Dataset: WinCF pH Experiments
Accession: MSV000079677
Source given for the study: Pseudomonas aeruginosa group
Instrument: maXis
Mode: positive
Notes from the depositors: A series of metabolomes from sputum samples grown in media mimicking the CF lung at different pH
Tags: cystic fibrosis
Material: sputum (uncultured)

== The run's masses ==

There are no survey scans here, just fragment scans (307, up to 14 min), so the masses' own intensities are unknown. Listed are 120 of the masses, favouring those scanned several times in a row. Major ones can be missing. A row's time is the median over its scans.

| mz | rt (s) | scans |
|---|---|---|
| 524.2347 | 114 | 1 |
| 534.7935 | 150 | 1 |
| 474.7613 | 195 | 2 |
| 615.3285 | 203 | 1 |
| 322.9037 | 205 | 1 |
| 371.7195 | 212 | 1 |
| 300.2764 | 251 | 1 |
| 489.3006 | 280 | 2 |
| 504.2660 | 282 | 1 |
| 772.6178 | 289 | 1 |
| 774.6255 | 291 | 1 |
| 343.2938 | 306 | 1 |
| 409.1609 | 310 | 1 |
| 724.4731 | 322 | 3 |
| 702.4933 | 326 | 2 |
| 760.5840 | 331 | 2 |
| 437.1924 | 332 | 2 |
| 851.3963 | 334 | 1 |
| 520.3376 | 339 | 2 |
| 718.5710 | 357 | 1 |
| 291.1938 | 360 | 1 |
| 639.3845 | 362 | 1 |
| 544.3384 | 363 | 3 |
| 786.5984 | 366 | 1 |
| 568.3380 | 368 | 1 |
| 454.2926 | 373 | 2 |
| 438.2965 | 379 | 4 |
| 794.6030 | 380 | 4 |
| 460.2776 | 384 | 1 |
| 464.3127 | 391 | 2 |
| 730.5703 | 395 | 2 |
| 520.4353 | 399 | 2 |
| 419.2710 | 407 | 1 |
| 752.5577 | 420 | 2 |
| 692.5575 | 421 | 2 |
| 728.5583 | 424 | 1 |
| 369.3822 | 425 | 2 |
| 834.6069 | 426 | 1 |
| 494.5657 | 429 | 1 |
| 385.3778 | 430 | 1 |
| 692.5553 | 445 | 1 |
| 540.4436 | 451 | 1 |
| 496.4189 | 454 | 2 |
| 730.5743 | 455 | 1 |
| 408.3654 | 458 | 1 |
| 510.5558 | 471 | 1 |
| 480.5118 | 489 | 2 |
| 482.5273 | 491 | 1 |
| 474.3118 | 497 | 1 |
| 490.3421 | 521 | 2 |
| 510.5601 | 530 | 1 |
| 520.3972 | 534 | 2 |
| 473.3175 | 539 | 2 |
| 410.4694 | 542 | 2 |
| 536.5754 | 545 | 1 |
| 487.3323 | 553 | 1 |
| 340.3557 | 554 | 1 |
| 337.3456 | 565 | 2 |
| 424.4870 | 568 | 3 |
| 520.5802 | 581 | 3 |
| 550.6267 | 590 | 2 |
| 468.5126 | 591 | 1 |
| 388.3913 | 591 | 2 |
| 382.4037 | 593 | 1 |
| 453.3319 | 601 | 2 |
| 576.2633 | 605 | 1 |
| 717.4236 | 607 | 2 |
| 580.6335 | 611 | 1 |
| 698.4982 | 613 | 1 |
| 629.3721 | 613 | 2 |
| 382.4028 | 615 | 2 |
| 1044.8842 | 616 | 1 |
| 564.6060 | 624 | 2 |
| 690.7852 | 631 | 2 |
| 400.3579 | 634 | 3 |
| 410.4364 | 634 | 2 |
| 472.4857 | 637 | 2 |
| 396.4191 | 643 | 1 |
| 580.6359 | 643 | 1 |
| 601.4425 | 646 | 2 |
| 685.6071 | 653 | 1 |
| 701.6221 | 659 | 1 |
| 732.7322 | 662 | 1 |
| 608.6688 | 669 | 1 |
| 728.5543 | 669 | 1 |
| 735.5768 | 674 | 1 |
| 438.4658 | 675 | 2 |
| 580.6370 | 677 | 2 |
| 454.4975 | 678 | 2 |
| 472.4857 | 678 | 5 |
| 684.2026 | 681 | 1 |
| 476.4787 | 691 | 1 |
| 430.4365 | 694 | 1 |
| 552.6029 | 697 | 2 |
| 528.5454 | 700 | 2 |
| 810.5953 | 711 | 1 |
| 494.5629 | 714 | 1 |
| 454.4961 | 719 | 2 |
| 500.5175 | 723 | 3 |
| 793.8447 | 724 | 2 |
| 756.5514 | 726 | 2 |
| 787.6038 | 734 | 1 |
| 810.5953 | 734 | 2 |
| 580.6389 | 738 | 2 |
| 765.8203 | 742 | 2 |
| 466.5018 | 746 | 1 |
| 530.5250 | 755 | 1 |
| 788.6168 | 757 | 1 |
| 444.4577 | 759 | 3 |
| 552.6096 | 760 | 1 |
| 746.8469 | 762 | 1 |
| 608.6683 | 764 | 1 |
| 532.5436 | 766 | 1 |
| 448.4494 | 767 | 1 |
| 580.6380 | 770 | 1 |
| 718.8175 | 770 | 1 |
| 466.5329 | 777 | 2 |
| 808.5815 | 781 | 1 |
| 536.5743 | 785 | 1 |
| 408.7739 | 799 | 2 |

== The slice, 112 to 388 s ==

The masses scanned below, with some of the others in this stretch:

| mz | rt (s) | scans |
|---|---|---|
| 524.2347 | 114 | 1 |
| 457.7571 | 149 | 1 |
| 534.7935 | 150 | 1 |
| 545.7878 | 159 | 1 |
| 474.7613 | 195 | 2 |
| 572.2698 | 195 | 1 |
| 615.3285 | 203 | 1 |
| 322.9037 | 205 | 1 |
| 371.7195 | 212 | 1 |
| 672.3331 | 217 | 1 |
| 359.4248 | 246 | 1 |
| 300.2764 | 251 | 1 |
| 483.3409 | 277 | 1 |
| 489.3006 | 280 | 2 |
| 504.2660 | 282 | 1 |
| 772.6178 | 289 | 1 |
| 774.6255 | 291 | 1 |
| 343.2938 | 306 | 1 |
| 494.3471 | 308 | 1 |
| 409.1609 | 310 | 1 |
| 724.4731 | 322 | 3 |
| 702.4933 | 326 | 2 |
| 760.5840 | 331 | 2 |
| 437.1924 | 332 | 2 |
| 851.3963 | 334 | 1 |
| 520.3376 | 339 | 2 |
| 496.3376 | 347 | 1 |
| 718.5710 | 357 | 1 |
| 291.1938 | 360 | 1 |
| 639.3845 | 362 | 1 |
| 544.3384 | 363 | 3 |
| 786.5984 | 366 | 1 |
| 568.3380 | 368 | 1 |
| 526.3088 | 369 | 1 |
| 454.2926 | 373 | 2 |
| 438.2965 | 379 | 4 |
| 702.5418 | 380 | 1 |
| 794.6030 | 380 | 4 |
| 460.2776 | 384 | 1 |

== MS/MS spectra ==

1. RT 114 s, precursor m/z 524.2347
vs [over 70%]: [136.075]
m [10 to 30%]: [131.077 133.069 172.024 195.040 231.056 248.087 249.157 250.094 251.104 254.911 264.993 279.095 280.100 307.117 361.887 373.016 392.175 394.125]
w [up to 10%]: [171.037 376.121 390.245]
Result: Best ion formula, uncertain: C23H34N5O9+.
Peak formulas, by exact mass: 136.075: C8H10NO+ | 195.040: C8H7N2O4+ | 248.087: C8H14N3O6+ | 251.104: C15H13N3O+• | 307.117: C16H19O6+ | 392.175: C14H26N5O8+ | 394.125: C17H20N3O8+
Possible structures for C23H33N5O9 [M+H]+ (probability): CC(C)CC(NC(=O)C(N)Cc1ccc(O)cc1)C(=O)NC(CC(=O)O)C(=O)NC(CC(N)=O)C(=O)O: 0.20 | CC(C)CC(N)C(=O)NC(Cc1ccc(O)cc1)C(=O)NC(CC(=O)O)C(=O)NC(CC(N)=O)C(=O)O (in silico): 0.03 | something else: 0.77

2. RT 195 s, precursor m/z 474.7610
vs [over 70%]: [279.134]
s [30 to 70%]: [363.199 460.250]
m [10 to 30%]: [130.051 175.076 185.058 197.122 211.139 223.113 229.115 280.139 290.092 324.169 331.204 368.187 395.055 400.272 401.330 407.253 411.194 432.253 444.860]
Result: Fragments with one fitting formula: 130.051 C5H8NO3+.

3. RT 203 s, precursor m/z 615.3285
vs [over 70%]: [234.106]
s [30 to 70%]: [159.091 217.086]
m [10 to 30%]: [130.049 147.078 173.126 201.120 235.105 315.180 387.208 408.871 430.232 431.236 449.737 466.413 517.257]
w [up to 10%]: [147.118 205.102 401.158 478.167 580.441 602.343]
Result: Fragments with one fitting formula: 159.091 C10H11N2+, 147.118 C11H15+, 130.049 C5H8NO3+.

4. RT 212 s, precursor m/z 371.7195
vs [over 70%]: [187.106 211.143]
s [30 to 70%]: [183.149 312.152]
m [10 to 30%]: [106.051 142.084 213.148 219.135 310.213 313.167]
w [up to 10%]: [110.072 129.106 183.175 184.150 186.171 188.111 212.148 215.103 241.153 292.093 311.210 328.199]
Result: Fragments with one fitting formula: 106.051 C3H8NO3+.

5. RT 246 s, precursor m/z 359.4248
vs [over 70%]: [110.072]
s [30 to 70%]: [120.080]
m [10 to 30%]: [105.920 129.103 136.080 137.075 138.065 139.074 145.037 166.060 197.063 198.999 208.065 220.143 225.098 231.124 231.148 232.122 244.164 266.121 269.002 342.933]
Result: Fragments with one fitting formula: 138.065 C6H8N3O+.

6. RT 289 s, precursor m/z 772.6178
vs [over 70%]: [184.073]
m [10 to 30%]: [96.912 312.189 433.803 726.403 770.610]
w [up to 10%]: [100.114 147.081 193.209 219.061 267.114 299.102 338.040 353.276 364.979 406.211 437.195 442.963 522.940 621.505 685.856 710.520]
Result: [M+H]+ of PC O-36:2, C44H86NO7P (rule-based lipid annotation).
Peak formulas, by exact mass: 147.081: C10H11O+ | 184.073: C5H15NO4P+ | 219.061: C5H16O7P+ | 267.114: C14H20O3P+ | 299.102: C14H20O5P+

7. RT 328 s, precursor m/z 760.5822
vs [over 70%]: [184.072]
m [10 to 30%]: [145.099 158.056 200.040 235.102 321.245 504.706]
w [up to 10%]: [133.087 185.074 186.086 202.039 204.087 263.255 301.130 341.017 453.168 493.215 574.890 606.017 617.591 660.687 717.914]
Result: Lipid: PC 34:1 (C42H82NO8P, [M+H]+).
Peak formulas, by exact mass: 204.087: C8H14NO5+ | 321.245: C23H31N+•

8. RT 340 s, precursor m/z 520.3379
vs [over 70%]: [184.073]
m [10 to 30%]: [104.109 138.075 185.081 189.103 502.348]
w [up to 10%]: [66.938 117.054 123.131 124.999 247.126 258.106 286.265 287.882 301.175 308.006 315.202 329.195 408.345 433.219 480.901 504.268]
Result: Tentatively the lipid LPC 18:2 (C26H50NO7P, [M+H]+).
Peak formulas, by exact mass: 117.054: C5H9O3+ | 124.999: C2H6O4P+ | 184.073: C5H15NO4P+ | 185.081: C9H13O4+ | 301.175: C12H30O6P+ | 408.345: C25H46NO3+

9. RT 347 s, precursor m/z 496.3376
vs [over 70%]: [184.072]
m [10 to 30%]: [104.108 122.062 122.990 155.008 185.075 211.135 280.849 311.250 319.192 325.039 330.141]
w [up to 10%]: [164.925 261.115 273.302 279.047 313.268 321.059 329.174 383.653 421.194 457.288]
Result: Level 3: LPC 16:0 | C24H50NO7P | [M+H]+. The spectrum gives chain length, not branching or attachment site.
Peak formulas, by exact mass: 184.072: C5H15NO4P+ | 211.135: C15H17N+• | 329.174: C13H30O7P+

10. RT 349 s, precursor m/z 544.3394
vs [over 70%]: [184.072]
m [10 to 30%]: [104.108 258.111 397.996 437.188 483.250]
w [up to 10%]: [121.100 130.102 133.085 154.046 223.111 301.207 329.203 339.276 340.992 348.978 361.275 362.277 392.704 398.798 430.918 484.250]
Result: Tentatively the lipid LPC 20:4 (C28H50NO7P, [M+H]+).
Peak formulas, by exact mass: 184.072: C5H15NO4P+ | 223.111: C16H15O+ | 361.275: C23H37O3+

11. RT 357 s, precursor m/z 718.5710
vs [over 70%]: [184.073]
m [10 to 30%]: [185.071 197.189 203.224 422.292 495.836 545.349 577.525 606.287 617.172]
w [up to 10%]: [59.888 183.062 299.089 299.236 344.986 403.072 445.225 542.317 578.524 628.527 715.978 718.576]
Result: ether phosphatidylcholine; PC O-32:1; C40H80NO7P; [M+H]+. Sum composition; the individual chains are not resolved.
Peak formulas, by exact mass: 184.073: C5H15NO4P+ | 197.189: C13H25O+ | 299.236: C21H31O+ | 578.524: C33H73NO4P+ | 628.527: C40H70NO4+ | 718.576: precursor

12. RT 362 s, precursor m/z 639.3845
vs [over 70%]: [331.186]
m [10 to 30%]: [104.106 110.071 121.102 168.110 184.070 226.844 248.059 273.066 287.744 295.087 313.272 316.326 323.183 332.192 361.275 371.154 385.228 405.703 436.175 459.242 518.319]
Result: Fragments with one fitting formula: 121.102 C9H13+, 104.106 C5H14NO+.

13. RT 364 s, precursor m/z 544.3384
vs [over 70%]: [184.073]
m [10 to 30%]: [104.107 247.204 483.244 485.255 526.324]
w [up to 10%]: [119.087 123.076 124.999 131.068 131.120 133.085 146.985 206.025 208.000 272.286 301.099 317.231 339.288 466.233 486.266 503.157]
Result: Tentatively the lipid LPC 20:4 (C28H50NO7P, [M+H]+).
Peak formulas, by exact mass: 104.107: C5H14NO+ | 124.999: C2H6O4P+ | 146.985: C4H4O4P+ | 184.073: C5H15NO4P+ | 208.000: C5H7NO6P+ | 247.204: C17H27O+ | 339.288: C21H39O3+

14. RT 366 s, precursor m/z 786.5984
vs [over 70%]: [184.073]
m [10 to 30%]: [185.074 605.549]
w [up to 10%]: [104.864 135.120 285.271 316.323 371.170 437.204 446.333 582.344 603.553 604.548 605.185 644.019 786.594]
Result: phosphatidylcholine; PC 36:2; C44H84NO8P; [M+H]+.
Peak formulas, by exact mass: 184.073: C5H15NO4P+ | 605.549: C39H73O4+ | 786.594: precursor

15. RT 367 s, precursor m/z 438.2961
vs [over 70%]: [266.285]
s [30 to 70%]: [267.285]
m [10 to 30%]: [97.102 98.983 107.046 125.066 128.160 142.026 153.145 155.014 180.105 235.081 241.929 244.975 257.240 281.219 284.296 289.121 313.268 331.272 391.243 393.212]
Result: Best ion formula, uncertain: C21H45NO6P+. This scan alone may not settle the call.

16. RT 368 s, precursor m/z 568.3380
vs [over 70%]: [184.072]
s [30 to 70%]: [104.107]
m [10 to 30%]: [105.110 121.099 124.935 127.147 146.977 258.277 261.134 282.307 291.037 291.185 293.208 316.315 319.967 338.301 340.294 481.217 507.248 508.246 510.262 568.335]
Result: Best ion formula, uncertain: C30H51NO7P+. This scan alone may not settle the call.

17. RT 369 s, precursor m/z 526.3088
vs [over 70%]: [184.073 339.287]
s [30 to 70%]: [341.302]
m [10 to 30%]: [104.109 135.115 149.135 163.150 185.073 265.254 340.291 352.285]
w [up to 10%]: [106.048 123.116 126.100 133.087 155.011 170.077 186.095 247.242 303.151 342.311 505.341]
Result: Unassigned.

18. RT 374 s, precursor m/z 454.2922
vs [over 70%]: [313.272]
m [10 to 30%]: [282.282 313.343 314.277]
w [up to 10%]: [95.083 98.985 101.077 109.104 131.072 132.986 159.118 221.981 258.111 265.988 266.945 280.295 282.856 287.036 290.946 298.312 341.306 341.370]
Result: lysophosphatidylethanolamine; LPE 16:0; C21H44NO7P; [M+H]+.
Peak formulas, by exact mass: 98.985: H4O4P+ | 258.111: C8H21NO6P+ | 313.272: C19H37O3+

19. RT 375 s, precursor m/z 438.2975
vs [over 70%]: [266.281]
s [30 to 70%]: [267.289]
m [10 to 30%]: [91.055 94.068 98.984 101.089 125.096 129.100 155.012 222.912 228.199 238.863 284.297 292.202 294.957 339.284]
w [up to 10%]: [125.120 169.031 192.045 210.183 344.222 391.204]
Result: Best ion formula, uncertain: C21H45NO6P+. This scan alone may not settle the call.

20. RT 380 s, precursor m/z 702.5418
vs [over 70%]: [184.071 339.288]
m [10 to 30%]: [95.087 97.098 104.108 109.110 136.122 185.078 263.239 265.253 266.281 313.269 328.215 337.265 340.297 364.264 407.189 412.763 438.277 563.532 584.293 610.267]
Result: Fragments with one fitting formula: 104.108 C5H14NO+.

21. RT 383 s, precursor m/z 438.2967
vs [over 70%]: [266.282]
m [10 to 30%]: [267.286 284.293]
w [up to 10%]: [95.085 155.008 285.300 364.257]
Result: Likely formula C21H44NO6P ([M+H]+, ion C21H45NO6P+). This scan alone may not settle the call.
Peak formulas, by exact mass: 266.282: C18H36N+ | 284.293: C18H38NO+

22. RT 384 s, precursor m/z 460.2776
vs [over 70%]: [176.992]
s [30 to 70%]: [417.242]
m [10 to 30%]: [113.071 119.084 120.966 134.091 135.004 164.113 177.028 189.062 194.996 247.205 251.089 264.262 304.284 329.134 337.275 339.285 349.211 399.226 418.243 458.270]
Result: Appears at about the same time as scan 21, and together they fit one molecule, C21H44NO6P, as [M+H]+ there and [M+Na]+ here. The ion is then C21H44NNaO6P+.

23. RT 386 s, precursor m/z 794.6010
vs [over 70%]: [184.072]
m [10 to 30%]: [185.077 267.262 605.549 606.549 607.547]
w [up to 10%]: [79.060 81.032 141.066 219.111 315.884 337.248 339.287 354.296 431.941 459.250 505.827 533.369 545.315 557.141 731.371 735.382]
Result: Tentatively the lipid PC O-38:5 (C46H84NO7P, [M+H]+). This scan alone may not settle the call.
Peak formulas, by exact mass: 184.072: C5H15NO4P+ | 337.248: C17H38O4P+ | 339.287: C21H39O3+ | 459.250: C23H40O7P+ | 605.549: C39H73O4+ | 607.547: C42H71O2+

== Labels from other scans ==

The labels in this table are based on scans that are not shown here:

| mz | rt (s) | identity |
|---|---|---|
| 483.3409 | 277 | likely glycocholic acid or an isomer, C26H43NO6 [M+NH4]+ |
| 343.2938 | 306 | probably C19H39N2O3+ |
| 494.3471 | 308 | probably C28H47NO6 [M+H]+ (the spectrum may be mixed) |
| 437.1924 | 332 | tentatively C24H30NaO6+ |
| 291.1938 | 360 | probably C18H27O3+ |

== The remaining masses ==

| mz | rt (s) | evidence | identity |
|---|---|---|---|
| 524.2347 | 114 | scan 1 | tentatively C23H34N5O9+ |
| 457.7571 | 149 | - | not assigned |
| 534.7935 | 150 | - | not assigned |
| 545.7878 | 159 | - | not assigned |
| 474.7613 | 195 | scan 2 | not assigned |
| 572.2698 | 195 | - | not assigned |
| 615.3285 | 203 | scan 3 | not assigned |
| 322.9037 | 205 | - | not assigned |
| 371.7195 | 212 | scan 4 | not assigned |
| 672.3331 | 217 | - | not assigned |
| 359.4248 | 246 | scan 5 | not assigned |
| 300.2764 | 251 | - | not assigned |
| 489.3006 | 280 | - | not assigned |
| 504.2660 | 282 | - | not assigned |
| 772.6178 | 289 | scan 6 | PC O-36:2, C44H86NO7P [M+H]+ |
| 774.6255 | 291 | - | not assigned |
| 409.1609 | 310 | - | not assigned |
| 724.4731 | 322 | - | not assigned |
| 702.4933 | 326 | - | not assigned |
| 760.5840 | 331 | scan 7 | PC 34:1, C42H82NO8P [M+H]+ |
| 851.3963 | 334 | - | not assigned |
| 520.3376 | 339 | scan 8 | tentatively LPC 18:2, C26H50NO7P [M+H]+ |
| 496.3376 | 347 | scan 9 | LPC 16:0, C24H50NO7P [M+H]+ |
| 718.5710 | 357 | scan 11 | PC O-32:1, C40H80NO7P [M+H]+ |
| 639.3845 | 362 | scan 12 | not assigned |
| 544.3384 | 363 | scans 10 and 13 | tentatively LPC 20:4, C28H50NO7P [M+H]+ |
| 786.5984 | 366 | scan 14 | PC 36:2, C44H84NO8P [M+H]+ |
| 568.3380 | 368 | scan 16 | tentatively C30H51NO7P+ |
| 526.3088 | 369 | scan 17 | not assigned |
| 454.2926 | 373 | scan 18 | LPE 16:0, C21H44NO7P [M+H]+ |
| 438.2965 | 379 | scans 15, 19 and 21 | probably C21H44NO6P [M+H]+ |
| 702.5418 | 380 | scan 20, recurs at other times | not assigned (perhaps background, or a peak's tail) |
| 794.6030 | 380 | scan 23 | tentatively PC O-38:5, C46H84NO7P [M+H]+ |
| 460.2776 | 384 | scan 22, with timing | probably [M+Na]+ of the molecule that gives 438.2965 (C21H44NO6P) |

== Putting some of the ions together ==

- At 379 s, 2 masses probably come from one molecule, C21H44NO6P: 438.2965 [M+H]+ and 460.2776 [M+Na]+.